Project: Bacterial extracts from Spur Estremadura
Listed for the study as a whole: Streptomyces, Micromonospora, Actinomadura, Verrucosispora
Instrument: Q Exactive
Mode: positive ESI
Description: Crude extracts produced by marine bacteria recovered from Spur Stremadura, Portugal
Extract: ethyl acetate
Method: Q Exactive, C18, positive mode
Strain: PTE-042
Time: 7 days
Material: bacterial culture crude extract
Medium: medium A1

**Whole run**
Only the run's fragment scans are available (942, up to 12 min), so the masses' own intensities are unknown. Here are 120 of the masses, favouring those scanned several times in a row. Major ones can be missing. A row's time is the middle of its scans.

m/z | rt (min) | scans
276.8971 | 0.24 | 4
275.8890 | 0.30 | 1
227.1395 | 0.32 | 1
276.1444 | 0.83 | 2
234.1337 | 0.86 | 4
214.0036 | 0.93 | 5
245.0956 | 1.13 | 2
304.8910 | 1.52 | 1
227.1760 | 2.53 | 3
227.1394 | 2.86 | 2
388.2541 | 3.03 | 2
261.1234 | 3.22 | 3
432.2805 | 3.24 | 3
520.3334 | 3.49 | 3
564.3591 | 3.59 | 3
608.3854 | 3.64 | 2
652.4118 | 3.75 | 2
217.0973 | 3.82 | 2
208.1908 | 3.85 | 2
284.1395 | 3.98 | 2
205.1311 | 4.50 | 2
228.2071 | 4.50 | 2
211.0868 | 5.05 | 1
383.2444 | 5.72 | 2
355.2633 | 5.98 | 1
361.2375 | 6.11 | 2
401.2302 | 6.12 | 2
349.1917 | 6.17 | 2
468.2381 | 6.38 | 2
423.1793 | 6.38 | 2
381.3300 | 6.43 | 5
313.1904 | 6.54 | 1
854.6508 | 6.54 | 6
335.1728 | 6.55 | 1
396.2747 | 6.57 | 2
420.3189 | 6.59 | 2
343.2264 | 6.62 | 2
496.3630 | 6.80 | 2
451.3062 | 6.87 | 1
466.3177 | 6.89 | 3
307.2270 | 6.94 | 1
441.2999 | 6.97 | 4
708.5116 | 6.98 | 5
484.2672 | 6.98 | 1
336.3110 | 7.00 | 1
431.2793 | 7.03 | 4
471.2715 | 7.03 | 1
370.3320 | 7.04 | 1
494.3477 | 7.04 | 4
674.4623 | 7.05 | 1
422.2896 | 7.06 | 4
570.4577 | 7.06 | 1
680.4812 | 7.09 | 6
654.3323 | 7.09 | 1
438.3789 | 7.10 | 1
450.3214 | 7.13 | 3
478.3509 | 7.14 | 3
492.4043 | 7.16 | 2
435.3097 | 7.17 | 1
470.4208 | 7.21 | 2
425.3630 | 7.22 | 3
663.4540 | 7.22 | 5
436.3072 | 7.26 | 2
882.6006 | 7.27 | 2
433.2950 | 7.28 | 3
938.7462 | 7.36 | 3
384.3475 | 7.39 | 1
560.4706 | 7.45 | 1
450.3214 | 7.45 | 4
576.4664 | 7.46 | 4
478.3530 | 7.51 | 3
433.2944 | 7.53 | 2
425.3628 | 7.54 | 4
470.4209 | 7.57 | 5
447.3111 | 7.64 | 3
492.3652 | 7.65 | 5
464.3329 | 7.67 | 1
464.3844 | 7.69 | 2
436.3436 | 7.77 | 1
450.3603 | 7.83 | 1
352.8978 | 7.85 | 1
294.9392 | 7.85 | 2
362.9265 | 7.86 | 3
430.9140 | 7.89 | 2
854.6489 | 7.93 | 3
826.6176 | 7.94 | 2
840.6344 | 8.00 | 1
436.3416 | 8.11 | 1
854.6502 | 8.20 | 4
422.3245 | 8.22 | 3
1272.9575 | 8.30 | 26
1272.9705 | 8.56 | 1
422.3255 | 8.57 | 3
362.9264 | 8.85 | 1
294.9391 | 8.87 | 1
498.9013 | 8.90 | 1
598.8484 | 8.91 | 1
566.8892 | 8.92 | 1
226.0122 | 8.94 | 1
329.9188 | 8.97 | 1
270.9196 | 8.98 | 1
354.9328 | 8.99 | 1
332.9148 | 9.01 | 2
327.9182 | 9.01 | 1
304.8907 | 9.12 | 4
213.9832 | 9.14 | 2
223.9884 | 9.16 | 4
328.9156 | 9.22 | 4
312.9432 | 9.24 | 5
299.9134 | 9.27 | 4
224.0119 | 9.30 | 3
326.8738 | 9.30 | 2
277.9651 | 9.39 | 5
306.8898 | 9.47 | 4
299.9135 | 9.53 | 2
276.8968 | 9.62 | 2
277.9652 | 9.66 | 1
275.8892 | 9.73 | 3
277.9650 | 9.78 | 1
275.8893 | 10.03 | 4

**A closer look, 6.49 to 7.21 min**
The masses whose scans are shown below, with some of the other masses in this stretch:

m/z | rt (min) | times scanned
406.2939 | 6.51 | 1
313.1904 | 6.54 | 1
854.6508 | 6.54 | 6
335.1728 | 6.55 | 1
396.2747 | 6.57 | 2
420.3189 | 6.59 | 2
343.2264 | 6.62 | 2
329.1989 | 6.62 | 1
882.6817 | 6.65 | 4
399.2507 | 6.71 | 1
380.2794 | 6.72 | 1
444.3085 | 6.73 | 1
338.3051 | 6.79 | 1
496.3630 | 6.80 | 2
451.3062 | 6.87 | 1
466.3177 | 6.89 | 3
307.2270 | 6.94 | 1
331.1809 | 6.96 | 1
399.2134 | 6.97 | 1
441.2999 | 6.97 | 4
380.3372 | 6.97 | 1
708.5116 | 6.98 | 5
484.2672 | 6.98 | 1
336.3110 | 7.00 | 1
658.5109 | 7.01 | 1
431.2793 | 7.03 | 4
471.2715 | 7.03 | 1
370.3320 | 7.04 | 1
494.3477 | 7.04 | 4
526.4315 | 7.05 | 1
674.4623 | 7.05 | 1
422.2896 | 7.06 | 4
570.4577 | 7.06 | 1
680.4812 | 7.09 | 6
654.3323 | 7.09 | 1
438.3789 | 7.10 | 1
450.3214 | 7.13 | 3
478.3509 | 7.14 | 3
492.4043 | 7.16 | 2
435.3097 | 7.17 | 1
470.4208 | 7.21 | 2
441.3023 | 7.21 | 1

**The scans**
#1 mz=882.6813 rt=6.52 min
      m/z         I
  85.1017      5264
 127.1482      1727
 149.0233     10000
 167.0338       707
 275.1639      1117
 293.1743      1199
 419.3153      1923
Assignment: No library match. No confident formula. By mass alone: 127.1482 C9H19+, 85.1017 C6H13+.

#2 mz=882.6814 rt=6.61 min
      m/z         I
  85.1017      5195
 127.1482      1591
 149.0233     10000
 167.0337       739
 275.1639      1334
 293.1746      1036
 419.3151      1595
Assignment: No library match. No confident formula. By mass alone: 127.1482 C9H19+, 85.1017 C6H13+.

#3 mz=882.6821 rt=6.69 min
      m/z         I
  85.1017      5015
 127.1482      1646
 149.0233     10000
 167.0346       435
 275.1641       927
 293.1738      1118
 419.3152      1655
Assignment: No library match. No confident formula. By mass alone: 127.1482 C9H19+, 85.1017 C6H13+.

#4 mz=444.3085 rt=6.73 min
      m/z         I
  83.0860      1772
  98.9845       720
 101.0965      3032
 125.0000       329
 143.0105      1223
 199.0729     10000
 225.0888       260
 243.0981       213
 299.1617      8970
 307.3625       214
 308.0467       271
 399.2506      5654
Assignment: Ion C20H47NO7P+, likely [M+NH4]+ of C20H43O7P; structure open.
Fragment ions: m/z 83.0860 C6H11+; m/z 98.9845 H4O4P+; m/z 101.0965 C6H13O+; m/z 143.0105 C2H8O5P+; m/z 199.0729 C6H16O5P+; m/z 299.1617 C12H28O6P+; m/z 399.2506 C18H40O7P+ (C2H7N lost)
Structure candidates for C20H43O7P [M+NH4]+, most likely first: 0.10 CCCCCCOCCOP(=O)(OCCOCCCC)OCCOCCCC (in silico); 0.90 something else

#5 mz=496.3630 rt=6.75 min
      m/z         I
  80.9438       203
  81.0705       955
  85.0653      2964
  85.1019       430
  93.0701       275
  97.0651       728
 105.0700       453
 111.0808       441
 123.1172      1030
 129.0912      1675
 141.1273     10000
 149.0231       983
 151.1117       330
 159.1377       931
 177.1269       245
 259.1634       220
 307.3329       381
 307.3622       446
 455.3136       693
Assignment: Tentative composition C28H50NO6+.
Fragment ions: m/z 81.0705 C6H9+; m/z 85.0653 C5H9O+; m/z 85.1019 C6H13+; m/z 97.0651 C6H9O+; m/z 105.0700 C8H9+; m/z 111.0808 C7H11O+; m/z 123.1172 C9H15+; m/z 129.0912 C7H13O2+; m/z 141.1273 C9H17O+; m/z 149.0231 C8H5O3+; m/z 159.1377 C9H19O2+

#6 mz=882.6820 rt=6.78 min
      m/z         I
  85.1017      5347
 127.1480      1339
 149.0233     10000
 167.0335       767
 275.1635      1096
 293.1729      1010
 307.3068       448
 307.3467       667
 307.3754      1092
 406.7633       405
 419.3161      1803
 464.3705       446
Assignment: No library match. No confident formula. By mass alone: 127.1480 C9H19+, 85.1017 C6H13+.

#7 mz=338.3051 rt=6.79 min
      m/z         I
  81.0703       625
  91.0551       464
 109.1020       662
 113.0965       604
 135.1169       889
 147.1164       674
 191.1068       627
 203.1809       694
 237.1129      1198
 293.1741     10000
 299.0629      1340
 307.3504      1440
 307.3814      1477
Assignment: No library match. No confident formula. By mass alone: 135.1169 C10H15+, 113.0965 C7H13O+, 109.1020 C8H13+, 81.0703 C6H9+.

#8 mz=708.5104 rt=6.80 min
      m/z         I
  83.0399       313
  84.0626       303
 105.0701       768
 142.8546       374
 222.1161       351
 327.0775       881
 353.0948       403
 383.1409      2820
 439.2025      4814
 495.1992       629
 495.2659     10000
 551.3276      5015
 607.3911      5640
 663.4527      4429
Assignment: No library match. Ranked ion formulas (unconfirmed): C46H66N3O3+ 0.16. Losses from the precursor: C2H7N to 663.4527. By mass alone: 105.0701 C8H9+.

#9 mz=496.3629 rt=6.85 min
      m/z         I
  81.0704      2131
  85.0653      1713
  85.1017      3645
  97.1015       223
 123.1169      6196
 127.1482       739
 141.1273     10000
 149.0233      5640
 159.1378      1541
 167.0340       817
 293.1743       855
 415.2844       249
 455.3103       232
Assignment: Tentative composition C28H50NO6+.
Fragment ions: m/z 81.0704 C6H9+; m/z 85.0653 C5H9O+; m/z 85.1017 C6H13+; m/z 123.1169 C9H15+; m/z 127.1482 C9H19+; m/z 141.1273 C9H17O+; m/z 149.0233 C8H5O3+; m/z 159.1378 C9H19O2+; m/z 167.0340 C8H7O4+; m/z 293.1743 C17H25O4+

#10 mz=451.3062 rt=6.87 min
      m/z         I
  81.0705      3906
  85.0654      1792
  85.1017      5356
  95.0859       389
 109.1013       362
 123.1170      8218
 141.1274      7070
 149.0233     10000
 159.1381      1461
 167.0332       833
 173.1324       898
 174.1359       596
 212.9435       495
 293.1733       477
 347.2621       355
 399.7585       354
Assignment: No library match. Ranked ion formulas (unconfirmed): C26H43O6+ 0.87. Top candidate: [M+H]+ of C26H42O6. Assuming C26H43O6+: assigned ions: 173.1324 C13H17+, 159.1381 C9H19O2+, 149.0233 C8H5O3+, 141.1274 C9H17O+, 123.1170 C9H15+, 85.1017 C6H13+, 85.0654 C5H9O+, 81.0705 C6H9+.

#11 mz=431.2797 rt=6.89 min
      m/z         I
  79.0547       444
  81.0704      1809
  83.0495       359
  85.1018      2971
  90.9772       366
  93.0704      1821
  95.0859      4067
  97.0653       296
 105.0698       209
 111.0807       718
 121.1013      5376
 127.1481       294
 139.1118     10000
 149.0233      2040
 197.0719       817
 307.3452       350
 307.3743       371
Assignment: Best formula C26H38O5 as [M+H]+; not identified further.
Fragment ions: m/z 79.0547 C6H7+; m/z 81.0704 C6H9+; m/z 85.1018 C6H13+; m/z 93.0704 C7H9+; m/z 95.0859 C7H11+; m/z 111.0807 C7H11O+; m/z 121.1013 C9H13+; m/z 139.1118 C9H15O+; m/z 149.0233 C8H5O3+

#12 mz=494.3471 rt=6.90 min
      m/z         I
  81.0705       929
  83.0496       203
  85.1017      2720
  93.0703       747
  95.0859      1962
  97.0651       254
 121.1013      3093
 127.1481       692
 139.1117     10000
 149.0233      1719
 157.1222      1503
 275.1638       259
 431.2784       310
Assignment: The ion is C28H48NO6+.
Fragment ions: m/z 81.0705 C6H9+; m/z 85.1017 C6H13+; m/z 93.0703 C7H9+; m/z 95.0859 C7H11+; m/z 121.1013 C9H13+; m/z 127.1481 C9H19+; m/z 139.1117 C9H15O+; m/z 149.0233 C8H5O3+; m/z 157.1222 C9H17O2+

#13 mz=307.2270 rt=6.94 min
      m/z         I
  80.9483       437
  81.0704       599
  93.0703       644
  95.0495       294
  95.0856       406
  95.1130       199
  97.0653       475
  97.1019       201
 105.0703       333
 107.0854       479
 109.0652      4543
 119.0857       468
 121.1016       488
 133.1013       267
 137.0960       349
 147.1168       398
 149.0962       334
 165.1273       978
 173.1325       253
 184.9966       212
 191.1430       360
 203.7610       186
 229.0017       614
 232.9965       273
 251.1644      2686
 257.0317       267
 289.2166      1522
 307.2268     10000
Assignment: The ion is C19H31O3+.
Fragment ions: m/z 81.0704 C6H9+; m/z 93.0703 C7H9+; m/z 95.0495 C6H7O+; m/z 95.0856 C7H11+; m/z 97.0653 C6H9O+; m/z 97.1019 C7H13+; m/z 105.0703 C8H9+; m/z 107.0854 C8H11+; m/z 109.0652 C7H9O+; m/z 119.0857 C9H11+; m/z 121.1016 C9H13+; m/z 133.1013 C10H13+; m/z 137.0960 C9H13O+; m/z 147.1168 C11H15+; m/z 149.0962 C10H13O+; m/z 165.1273 C11H17O+; m/z 173.1325 C13H17+; m/z 191.1430 C13H19O+; m/z 251.1644 C15H23O3+ (C4H8 lost); m/z 289.2166 C19H29O2+ (H2O lost); m/z 307.2268 precursor

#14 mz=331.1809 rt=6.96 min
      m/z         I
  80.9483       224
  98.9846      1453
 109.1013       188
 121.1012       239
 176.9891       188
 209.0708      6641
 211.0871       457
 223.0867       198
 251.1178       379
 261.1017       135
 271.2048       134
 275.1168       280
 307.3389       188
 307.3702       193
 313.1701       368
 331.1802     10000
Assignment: Tentative composition C22H23N2O+. Another ion of the same compound would help confirm this.
Fragment ions: m/z 209.0708 C13H9N2O+; m/z 211.0871 C13H11N2O+; m/z 251.1178 C16H15N2O+ (C6H8 lost); m/z 313.1701 C22H21N2+ (H2O lost); m/z 331.1802 precursor

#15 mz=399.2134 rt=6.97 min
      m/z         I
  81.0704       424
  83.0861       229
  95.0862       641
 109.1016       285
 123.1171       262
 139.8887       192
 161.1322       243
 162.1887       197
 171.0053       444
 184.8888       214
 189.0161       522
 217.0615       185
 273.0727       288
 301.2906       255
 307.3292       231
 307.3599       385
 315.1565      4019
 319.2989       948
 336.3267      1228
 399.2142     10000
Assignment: Ion C22H32NaO5+, likely [M+Na]+ of C22H32O5; structure open. Class: Benzene and substituted derivatives.
Fragment ions: m/z 81.0704 C6H9+; m/z 83.0861 C6H11+; m/z 95.0862 C7H11+; m/z 109.1016 C8H13+; m/z 123.1171 C9H15+; m/z 161.1322 C12H17+; m/z 189.0161 C8H6NaO4+; m/z 315.1565 C17H24NaO4+ (C5H8O lost); m/z 399.2142 precursor
Structure candidates for C22H32O5 [M+Na]+, most likely first: 0.46 1-O-nonyl 2-O-(oxolan-2-ylmethyl) benzene-1,2-dicarboxylate, CCCCCCCCCOC(=O)c1ccccc1C(=O)OCC1CCCO1; 0.54 something else

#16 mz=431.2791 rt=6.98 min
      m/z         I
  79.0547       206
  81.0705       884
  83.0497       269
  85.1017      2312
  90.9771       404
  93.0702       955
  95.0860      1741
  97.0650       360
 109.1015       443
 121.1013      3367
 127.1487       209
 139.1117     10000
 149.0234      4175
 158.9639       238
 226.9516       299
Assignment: Ion C26H39O5+; neutral C26H38O5, RDBE 8; structure open.
Fragment ions: m/z 81.0705 C6H9+; m/z 85.1017 C6H13+; m/z 93.0702 C7H9+; m/z 95.0860 C7H11+; m/z 109.1015 C8H13+; m/z 121.1013 C9H13+; m/z 139.1117 C9H15O+; m/z 149.0234 C8H5O3+

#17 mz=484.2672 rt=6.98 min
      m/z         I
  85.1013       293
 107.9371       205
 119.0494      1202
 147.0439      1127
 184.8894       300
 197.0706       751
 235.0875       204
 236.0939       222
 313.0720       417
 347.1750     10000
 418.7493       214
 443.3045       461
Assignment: Tentative composition C26H39NNaO6+. Another ion of the same compound would help confirm this.
Fragment ions: m/z 119.0494 C8H7O+; m/z 147.0439 C9H7O2+; m/z 347.1750 C19H25NO5+•

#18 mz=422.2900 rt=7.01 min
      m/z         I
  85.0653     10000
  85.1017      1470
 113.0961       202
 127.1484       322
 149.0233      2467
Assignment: Tentative composition C24H40NO5+.
Fragment ions: m/z 85.0653 C5H9O+; m/z 85.1017 C6H13+; m/z 149.0233 C8H5O3+

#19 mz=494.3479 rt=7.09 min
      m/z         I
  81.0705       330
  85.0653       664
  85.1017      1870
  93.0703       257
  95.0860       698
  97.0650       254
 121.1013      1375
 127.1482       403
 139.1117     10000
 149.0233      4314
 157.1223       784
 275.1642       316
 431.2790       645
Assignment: The ion is C28H48NO6+.
Fragment ions: m/z 85.0653 C5H9O+; m/z 85.1017 C6H13+; m/z 95.0860 C7H11+; m/z 121.1013 C9H13+; m/z 127.1482 C9H19+; m/z 139.1117 C9H15O+; m/z 149.0233 C8H5O3+; m/z 157.1223 C9H17O2+; m/z 431.2790 C26H39O5+

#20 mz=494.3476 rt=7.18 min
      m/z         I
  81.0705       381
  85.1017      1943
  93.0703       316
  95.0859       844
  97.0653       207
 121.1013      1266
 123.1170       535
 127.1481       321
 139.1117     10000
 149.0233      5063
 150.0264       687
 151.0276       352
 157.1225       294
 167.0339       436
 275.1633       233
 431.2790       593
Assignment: The ion is C28H48NO6+.
Fragment ions: m/z 85.1017 C6H13+; m/z 95.0859 C7H11+; m/z 121.1013 C9H13+; m/z 123.1170 C9H15+; m/z 139.1117 C9H15O+; m/z 149.0233 C8H5O3+; m/z 167.0339 C8H7O4+; m/z 431.2790 C26H39O5+

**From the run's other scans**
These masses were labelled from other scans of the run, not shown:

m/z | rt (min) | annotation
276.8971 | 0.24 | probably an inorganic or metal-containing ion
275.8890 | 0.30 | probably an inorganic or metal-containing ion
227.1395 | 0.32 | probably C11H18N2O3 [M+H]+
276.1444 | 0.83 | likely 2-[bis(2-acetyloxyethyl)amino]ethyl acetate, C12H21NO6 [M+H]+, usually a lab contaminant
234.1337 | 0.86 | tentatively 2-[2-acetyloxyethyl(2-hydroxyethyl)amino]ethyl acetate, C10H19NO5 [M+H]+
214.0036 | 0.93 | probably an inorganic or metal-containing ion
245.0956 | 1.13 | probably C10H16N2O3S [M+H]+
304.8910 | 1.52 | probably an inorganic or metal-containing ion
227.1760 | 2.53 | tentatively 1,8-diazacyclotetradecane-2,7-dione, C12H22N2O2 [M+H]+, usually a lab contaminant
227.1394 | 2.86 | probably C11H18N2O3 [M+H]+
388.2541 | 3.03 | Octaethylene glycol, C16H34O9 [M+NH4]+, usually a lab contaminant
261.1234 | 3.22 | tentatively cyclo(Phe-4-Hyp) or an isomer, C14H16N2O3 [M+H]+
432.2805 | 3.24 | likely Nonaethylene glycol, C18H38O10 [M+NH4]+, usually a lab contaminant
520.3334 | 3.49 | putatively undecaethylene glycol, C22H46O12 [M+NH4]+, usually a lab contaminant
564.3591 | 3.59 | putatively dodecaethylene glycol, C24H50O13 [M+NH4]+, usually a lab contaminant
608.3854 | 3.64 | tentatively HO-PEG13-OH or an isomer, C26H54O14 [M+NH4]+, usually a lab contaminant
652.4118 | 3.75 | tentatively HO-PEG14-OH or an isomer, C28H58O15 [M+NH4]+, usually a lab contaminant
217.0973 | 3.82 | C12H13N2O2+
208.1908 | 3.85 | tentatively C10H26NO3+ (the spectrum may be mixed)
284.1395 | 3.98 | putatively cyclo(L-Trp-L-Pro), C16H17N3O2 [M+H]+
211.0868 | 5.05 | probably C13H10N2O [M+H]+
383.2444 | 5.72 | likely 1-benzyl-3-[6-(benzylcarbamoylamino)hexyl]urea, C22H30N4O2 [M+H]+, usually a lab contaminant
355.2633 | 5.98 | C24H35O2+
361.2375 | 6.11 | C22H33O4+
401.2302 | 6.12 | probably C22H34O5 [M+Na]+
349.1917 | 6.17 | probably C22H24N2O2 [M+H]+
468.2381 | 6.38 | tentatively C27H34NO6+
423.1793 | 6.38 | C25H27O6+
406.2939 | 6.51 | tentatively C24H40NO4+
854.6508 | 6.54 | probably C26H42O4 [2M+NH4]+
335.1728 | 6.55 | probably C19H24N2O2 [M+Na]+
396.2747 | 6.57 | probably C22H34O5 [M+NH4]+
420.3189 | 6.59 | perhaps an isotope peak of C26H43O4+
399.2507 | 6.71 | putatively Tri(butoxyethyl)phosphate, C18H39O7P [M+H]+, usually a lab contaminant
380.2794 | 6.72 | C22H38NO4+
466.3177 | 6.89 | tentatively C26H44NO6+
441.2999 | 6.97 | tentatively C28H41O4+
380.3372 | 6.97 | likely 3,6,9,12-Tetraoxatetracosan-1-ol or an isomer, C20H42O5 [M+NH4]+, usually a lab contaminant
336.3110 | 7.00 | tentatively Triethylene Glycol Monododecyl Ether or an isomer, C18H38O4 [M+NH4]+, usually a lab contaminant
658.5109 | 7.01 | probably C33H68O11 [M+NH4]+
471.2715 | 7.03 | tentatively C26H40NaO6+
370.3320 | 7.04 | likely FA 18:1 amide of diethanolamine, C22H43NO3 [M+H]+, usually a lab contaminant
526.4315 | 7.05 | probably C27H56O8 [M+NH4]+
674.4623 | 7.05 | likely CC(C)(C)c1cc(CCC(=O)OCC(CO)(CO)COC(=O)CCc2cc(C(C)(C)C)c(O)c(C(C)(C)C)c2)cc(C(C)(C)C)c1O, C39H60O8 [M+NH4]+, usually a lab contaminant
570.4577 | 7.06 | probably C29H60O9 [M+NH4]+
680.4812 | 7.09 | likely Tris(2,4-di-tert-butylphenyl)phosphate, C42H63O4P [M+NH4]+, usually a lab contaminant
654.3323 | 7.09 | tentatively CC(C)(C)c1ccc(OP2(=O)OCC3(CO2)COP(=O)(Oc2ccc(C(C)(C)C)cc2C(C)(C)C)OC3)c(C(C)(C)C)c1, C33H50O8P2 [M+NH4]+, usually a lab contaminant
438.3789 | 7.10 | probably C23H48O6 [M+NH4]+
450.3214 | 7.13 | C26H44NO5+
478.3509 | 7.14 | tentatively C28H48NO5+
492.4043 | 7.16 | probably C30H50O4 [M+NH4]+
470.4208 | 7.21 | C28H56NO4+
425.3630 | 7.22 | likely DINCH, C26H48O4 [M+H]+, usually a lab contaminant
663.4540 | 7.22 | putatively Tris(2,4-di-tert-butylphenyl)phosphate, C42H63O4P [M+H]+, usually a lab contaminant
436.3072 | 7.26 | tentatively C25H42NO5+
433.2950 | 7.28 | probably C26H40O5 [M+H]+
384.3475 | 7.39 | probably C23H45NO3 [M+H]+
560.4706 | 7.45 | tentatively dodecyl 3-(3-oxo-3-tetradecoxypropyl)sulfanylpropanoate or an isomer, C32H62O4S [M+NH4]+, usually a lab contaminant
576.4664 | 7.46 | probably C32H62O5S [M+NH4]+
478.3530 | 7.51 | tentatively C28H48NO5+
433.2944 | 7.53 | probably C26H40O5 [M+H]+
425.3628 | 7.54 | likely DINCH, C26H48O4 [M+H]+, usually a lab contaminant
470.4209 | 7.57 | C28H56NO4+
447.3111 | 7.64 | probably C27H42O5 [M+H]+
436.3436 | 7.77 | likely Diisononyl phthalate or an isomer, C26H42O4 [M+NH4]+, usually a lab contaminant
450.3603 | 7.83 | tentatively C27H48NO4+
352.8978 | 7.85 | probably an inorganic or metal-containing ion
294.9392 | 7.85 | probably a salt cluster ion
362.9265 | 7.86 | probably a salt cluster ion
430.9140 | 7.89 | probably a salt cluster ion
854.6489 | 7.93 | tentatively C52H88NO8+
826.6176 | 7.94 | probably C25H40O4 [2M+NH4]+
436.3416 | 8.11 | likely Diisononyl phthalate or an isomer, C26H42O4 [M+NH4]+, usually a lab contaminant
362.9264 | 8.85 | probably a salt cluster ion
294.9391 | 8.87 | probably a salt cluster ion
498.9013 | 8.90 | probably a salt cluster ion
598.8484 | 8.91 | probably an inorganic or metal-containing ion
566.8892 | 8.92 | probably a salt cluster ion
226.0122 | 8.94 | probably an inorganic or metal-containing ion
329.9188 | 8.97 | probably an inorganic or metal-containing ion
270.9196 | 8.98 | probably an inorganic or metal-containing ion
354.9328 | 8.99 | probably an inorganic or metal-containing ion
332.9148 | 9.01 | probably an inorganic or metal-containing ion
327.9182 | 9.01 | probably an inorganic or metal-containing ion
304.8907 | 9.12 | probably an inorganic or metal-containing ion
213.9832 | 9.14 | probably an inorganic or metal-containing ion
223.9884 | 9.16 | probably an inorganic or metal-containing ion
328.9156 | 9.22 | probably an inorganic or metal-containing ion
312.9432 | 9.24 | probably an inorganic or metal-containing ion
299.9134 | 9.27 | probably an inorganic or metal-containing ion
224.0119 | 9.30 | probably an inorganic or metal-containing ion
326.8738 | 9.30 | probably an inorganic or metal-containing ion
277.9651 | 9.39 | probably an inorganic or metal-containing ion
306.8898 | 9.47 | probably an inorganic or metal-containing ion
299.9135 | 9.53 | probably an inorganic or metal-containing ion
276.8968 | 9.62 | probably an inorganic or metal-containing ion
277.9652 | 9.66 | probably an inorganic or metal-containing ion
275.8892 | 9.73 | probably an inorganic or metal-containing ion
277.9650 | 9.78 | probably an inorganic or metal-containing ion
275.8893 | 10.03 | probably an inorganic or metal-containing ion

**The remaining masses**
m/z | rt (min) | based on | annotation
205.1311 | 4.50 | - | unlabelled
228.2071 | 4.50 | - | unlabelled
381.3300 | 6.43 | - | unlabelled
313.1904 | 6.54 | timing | probably [M+H]+ of the molecule that gives 335.1728 (C19H24N2O2)
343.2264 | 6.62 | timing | probably [M+H-2H2O]+ of the molecule that gives 396.2747 (C22H34O5)
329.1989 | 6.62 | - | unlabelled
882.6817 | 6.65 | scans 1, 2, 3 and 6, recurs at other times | unlabelled (perhaps background, or a peak's tail)
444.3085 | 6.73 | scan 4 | probably C20H43O7P [M+NH4]+
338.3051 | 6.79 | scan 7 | unlabelled
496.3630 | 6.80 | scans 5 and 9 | tentatively C28H50NO6+
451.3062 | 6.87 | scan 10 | unlabelled
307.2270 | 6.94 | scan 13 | C19H31O3+
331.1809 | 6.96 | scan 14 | tentatively C22H23N2O+
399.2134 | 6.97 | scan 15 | probably C22H32O5 [M+Na]+
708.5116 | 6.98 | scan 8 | unlabelled
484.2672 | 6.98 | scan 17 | tentatively C26H39NNaO6+
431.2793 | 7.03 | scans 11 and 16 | probably C26H38O5 [M+H]+
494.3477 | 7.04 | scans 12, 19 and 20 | C28H48NO6+
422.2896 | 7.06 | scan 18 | tentatively C24H40NO5+
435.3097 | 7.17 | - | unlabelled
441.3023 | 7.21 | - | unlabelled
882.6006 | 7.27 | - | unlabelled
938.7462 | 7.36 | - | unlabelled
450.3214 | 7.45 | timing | probably [M+NH4]+ of the molecule that gives 433.2944 (C26H40O5)
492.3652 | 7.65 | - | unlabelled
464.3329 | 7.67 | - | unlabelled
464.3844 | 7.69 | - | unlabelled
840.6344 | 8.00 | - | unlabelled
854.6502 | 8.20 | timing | probably [2M+NH4]+ of the molecule that gives 436.3416 (likely Diisononyl phthalate or an isomer), usually a lab contaminant
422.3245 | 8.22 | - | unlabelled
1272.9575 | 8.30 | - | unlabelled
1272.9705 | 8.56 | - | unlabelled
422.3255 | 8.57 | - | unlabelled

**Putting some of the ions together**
- At 6.55 min, 2 masses probably come from one molecule, C19H24N2O2: 335.1728 [M+Na]+ and 313.1904 [M+H]+.
- At 6.57 min, 2 masses probably come from one molecule, C22H34O5: 396.2747 [M+NH4]+ and 343.2264 [M+H-2H2O]+.
- At 7.53 min, 2 masses probably come from one molecule, C26H40O5: 433.2944 [M+H]+ and 450.3214 [M+NH4]+.
- At 8.11 min, 2 masses probably come from one molecule, likely Diisononyl phthalate or an isomer (C26H42O4), usually a lab contaminant: 436.3416 [M+NH4]+ and 854.6502 [2M+NH4]+.